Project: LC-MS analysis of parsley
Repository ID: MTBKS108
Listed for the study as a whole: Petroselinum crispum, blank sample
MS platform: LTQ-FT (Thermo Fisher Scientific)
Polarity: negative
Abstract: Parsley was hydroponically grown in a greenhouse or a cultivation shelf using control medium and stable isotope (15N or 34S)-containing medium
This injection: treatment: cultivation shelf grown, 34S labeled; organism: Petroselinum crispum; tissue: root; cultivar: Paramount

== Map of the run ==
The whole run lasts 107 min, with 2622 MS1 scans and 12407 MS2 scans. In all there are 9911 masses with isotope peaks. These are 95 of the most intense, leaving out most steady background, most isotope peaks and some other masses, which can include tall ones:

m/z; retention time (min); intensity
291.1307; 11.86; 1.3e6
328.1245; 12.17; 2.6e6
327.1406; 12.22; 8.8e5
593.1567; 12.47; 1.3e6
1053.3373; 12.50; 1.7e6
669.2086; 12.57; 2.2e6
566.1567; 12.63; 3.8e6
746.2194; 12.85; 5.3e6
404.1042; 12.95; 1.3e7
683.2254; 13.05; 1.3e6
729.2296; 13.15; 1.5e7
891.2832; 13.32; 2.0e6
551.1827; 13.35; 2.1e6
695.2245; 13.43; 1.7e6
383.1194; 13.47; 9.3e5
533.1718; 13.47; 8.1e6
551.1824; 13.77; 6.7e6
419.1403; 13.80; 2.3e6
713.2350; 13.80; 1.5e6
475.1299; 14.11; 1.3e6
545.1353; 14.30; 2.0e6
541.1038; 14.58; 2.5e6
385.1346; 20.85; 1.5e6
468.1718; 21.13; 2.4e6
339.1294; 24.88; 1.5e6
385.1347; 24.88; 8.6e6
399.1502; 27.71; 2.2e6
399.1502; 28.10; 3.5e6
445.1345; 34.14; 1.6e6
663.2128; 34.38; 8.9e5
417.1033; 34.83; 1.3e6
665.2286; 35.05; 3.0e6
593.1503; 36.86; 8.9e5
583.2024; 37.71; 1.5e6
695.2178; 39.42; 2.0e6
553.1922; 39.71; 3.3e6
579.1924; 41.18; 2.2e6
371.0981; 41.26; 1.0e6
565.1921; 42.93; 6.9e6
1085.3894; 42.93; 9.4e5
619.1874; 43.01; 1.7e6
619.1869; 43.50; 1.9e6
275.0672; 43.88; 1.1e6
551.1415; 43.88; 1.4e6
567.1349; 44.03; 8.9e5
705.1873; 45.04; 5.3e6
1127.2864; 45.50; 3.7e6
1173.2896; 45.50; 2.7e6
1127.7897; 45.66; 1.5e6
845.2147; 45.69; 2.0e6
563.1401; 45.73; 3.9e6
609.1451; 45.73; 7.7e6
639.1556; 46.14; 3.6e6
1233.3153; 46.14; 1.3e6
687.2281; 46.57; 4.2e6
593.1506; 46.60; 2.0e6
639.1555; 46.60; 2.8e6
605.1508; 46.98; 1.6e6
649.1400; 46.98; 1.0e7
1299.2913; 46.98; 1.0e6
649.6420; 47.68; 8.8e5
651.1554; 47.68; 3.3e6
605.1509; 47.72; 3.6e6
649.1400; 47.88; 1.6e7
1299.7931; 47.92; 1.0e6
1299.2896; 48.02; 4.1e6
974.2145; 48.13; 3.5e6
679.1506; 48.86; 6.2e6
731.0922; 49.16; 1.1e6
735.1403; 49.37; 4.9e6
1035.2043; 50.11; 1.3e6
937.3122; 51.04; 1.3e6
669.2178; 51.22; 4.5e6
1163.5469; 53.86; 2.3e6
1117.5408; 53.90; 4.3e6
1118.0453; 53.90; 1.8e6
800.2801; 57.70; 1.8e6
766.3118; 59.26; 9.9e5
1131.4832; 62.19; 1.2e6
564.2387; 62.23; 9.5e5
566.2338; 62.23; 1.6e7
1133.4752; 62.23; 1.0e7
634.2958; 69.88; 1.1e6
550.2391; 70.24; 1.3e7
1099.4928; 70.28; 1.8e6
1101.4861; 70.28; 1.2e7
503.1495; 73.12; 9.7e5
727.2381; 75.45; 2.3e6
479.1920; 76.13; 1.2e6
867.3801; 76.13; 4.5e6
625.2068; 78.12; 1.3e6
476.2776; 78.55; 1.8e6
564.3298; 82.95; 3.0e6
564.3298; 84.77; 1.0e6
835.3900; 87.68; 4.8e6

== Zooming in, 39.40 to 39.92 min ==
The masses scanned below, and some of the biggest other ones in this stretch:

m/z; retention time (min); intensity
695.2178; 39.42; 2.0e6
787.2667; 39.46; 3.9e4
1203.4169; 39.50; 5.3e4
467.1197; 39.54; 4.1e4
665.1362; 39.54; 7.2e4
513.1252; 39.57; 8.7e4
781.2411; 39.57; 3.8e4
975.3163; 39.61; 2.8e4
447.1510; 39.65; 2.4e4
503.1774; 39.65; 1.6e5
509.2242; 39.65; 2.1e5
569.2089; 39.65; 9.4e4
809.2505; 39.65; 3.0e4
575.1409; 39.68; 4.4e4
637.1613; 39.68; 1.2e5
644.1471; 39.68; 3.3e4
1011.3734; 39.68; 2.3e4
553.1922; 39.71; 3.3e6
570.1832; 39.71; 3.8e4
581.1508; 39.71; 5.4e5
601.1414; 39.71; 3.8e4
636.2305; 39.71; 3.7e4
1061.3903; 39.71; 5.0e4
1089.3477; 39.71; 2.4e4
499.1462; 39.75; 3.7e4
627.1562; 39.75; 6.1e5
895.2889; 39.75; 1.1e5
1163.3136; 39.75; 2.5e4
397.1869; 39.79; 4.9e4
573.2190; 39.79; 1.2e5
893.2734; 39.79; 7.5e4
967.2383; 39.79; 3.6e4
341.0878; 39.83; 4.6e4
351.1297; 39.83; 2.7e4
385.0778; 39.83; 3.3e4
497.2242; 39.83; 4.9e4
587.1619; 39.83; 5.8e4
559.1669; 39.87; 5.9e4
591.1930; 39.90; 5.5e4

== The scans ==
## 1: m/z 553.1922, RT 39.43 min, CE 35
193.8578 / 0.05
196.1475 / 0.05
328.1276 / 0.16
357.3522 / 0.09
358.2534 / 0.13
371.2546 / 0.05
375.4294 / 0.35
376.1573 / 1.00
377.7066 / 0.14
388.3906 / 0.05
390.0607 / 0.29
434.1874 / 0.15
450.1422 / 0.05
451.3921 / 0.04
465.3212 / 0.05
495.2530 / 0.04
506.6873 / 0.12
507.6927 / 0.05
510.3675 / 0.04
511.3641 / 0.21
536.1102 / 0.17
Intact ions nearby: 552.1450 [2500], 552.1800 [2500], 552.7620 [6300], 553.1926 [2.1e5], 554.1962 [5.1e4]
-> Ion formula C26H33O13-; adduct and structure open. A better scan would help confirm this. Some main peaks are unassigned, so the spectrum may be mixed.

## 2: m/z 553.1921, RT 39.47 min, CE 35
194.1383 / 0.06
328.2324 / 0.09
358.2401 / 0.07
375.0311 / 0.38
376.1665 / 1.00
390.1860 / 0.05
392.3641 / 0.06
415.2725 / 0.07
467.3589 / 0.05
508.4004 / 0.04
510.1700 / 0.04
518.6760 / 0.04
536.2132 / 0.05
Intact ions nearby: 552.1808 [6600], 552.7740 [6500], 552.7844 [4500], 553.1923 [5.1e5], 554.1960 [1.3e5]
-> Ion formula C26H33O13-; adduct and structure open. A better scan would help confirm this. Confidence 0.92.
Annotated peaks:
  376.1665 C24H24O4-•

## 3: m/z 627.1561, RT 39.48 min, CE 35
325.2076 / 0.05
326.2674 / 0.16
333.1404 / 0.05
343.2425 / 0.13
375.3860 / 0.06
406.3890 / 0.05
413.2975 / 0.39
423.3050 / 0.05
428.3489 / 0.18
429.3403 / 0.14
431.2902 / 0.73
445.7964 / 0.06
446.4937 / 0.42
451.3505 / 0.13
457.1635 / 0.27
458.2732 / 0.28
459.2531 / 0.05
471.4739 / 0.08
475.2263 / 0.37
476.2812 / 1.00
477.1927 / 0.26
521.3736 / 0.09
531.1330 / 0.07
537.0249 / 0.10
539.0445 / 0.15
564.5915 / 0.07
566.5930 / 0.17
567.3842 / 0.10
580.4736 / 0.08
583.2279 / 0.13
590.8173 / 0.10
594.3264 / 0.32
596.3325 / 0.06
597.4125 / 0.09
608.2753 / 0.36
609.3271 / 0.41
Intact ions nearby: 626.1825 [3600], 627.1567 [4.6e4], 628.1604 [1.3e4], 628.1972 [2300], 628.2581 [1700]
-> Tentative composition C27H31O17-. Some main peaks are unassigned, so the spectrum may be mixed.

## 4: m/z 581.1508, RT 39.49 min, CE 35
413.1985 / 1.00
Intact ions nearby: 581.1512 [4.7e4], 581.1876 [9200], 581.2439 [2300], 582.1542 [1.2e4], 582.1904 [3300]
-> Comes out with scan 3, and the two masses fit one molecule, C26H30O15, as [M+HCOO]- there and [M-H]- here. So this ion is probably C26H29O15-.

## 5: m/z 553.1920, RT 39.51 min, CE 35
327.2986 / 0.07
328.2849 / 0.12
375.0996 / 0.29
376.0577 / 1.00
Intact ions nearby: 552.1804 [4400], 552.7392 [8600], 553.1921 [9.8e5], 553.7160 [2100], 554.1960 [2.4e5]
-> Ion formula C26H33O13-; adduct and structure open. A better scan would help confirm this. Some main peaks are unassigned, so the spectrum may be mixed.

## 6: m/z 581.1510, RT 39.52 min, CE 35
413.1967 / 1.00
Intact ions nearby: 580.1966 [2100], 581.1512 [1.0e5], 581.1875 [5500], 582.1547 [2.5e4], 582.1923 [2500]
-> Appears at about the same time as scan 3, and together they fit one molecule, C26H30O15, as [M+HCOO]- there and [M-H]- here. The ion is then C26H29O15-.

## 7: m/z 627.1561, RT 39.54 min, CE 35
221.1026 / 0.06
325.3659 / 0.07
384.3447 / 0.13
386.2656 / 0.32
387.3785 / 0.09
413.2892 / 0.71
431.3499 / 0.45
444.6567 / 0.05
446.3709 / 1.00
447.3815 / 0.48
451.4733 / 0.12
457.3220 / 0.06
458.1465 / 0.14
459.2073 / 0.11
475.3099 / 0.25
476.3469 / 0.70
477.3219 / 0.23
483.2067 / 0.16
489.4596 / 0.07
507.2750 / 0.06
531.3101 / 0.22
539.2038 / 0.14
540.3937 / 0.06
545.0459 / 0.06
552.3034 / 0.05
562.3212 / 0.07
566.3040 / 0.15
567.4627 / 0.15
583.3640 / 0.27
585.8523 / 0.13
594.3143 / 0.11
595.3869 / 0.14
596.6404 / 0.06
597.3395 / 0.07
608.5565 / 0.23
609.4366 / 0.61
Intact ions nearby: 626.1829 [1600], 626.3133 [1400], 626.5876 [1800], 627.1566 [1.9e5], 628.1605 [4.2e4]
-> Tentative composition C27H31O17-. A better scan would help confirm this. Some main peaks are unassigned, so the spectrum may be mixed.

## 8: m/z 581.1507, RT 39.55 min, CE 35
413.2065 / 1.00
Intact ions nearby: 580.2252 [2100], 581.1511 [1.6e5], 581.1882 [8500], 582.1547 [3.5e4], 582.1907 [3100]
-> Elutes with scan 3, and together they fit one molecule, C26H30O15, as [M+HCOO]- there and [M-H]- here. So this ion is probably C26H29O15-.

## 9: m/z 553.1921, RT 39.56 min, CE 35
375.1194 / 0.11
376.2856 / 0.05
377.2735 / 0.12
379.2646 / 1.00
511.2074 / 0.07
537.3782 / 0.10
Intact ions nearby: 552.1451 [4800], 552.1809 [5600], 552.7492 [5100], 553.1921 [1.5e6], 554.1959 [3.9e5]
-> Ion formula C26H33O13-; adduct and structure open. A better scan would help confirm this. Some main peaks are unassigned, so the spectrum may be mixed.

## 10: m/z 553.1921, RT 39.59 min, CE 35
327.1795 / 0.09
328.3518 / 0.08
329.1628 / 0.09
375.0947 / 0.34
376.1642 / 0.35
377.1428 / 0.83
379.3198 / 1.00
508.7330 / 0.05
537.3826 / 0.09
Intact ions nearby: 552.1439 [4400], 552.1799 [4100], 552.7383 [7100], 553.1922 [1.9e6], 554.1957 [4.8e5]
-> Ion formula C26H33O13-; adduct and structure open. A better scan would help confirm this. Some main peaks are unassigned, so the spectrum may be mixed.

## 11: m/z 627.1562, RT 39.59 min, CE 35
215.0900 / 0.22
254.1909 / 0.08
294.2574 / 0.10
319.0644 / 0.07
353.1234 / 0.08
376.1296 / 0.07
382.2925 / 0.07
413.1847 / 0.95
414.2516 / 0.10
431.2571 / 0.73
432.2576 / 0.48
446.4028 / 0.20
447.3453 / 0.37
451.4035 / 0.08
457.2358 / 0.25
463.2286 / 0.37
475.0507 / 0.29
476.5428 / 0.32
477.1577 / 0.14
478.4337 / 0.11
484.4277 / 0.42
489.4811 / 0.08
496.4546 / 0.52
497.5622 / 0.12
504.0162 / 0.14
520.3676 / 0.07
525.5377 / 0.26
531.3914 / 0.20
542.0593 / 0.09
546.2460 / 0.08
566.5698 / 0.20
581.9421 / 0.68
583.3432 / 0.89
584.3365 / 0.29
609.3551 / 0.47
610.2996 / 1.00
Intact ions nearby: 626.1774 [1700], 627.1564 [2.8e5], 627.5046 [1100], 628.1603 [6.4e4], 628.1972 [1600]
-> Tentative composition C27H31O17-. A better scan would help confirm this. Some main peaks are unassigned, so the spectrum may be mixed.

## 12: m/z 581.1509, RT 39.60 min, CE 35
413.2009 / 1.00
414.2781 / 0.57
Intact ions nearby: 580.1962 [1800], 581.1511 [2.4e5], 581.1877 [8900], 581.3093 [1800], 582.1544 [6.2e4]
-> Comes out with scan 3, and the two masses fit one molecule, C26H30O15, as [M+HCOO]- there and [M-H]- here. That would make the ion C26H29O15-.

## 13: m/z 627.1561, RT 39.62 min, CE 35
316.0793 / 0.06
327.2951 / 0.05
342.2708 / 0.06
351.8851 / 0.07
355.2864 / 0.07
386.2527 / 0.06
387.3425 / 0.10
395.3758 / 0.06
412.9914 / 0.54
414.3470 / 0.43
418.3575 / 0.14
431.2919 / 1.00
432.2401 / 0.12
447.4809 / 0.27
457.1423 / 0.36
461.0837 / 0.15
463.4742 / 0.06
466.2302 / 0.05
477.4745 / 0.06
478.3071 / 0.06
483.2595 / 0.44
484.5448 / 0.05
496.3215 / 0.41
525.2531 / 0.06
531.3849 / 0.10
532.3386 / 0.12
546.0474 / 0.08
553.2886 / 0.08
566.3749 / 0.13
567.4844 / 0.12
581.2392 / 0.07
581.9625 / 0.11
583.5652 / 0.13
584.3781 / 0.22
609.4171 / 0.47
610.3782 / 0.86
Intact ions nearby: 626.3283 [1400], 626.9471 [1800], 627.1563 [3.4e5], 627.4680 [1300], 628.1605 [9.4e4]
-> Tentative composition C27H31O17-. Some main peaks are unassigned, so the spectrum may be mixed.

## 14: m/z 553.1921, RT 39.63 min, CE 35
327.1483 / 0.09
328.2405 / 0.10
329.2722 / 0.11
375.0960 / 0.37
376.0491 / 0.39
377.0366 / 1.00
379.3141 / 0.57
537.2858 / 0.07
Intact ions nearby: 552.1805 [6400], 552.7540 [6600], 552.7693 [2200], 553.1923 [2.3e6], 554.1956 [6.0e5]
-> Ion formula C26H33O13-; adduct and structure open. A better scan would help confirm this.

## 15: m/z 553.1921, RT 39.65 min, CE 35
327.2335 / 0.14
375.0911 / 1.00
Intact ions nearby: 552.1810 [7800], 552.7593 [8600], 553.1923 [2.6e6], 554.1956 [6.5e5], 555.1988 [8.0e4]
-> Ion formula C26H33O13-; adduct and structure open. A better scan would help confirm this.

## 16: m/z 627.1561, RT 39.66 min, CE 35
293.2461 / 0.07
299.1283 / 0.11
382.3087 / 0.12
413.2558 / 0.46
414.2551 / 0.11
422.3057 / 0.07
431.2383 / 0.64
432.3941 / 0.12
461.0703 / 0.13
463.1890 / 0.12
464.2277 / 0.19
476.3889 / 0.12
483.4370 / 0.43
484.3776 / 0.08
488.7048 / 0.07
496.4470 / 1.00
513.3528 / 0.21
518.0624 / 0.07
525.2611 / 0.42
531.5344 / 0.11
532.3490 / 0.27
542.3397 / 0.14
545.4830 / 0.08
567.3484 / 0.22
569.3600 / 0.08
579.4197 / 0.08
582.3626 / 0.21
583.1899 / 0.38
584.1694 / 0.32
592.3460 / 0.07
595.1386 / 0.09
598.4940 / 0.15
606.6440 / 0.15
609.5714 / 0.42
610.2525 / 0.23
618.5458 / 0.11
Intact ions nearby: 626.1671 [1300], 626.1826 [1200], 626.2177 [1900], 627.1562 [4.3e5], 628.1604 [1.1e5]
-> Tentative composition C27H31O17-. Some main peaks are unassigned, so the spectrum may be mixed.

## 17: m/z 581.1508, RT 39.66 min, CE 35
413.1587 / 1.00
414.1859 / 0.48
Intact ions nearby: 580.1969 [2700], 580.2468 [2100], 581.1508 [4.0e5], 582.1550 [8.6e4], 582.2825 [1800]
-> Appears at about the same time as scan 3, and together they fit one molecule, C26H30O15, as [M+HCOO]- there and [M-H]- here. So this ion is probably C26H29O15-.

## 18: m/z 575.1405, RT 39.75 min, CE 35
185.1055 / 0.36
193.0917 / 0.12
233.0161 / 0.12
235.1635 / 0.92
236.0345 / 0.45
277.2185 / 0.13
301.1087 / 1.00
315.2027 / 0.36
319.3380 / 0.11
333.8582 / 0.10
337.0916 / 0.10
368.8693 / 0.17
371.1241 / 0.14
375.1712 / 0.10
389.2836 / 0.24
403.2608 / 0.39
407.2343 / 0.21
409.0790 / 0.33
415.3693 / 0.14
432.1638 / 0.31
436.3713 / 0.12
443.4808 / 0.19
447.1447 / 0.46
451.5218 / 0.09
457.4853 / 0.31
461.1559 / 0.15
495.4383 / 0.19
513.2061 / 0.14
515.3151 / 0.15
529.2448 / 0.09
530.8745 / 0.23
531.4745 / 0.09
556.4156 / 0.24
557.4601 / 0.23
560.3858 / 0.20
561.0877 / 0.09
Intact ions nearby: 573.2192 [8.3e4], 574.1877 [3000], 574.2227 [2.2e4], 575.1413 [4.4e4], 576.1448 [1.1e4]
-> Candidate ion formulas, none certain: C19H33N2O14P2-, score 0.27.

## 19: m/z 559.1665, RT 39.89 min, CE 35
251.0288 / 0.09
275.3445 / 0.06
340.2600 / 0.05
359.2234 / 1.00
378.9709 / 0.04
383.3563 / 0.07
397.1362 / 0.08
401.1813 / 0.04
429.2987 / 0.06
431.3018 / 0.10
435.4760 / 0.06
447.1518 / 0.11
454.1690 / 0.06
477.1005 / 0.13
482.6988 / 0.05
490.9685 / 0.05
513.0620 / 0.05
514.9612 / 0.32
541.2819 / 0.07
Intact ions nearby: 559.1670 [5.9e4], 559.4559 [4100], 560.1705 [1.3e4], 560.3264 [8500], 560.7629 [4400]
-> Tentative composition C24H31O15-. Confidence 0.54.
Annotated peaks:
  397.1362 C15H25O12- (C9H6O3 lost)
  447.1518 C19H27O12- (C5H4O3 lost)

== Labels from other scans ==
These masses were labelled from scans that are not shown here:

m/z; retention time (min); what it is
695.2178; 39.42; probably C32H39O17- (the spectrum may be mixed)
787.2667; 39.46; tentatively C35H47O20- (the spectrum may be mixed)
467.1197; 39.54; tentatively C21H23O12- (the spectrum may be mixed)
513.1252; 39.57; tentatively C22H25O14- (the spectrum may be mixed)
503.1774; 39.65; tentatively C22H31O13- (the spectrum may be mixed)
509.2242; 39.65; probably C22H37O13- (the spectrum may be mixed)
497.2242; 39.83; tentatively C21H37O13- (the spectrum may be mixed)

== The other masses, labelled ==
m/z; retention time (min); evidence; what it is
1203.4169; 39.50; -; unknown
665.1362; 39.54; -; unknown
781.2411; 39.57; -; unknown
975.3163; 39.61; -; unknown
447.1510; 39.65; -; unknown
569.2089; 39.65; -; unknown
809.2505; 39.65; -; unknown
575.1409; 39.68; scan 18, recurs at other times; unknown (perhaps background, or a peak's tail)
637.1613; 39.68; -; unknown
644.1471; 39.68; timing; probably [M+NO3]- of the molecule that gives 627.1562 (tentatively C26H30O15)
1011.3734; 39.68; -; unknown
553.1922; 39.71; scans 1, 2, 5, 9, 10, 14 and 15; probably C26H33O13- (the spectrum may be mixed)
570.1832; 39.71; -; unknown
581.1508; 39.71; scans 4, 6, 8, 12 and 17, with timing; probably [M-H]- of the molecule that gives 627.1562 (tentatively C26H30O15)
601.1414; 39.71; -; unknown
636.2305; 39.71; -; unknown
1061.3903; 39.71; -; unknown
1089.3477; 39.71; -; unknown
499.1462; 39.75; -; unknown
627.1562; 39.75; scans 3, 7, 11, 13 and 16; tentatively C27H31O17- (the spectrum may be mixed), which with 581.1508 and 644.1471 fits [M+HCOO]- of C26H30O15
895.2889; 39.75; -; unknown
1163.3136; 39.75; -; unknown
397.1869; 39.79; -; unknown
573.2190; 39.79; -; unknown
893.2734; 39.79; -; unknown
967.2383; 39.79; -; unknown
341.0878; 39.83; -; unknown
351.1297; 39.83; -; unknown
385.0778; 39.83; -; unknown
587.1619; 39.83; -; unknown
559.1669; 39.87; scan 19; tentatively C24H31O15-
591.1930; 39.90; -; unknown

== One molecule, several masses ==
- At 39.75 min, 3 masses probably come from one molecule, C26H30O15: 627.1562 [M+HCOO]-, 581.1508 [M-H]- and 644.1471 [M+NO3]-.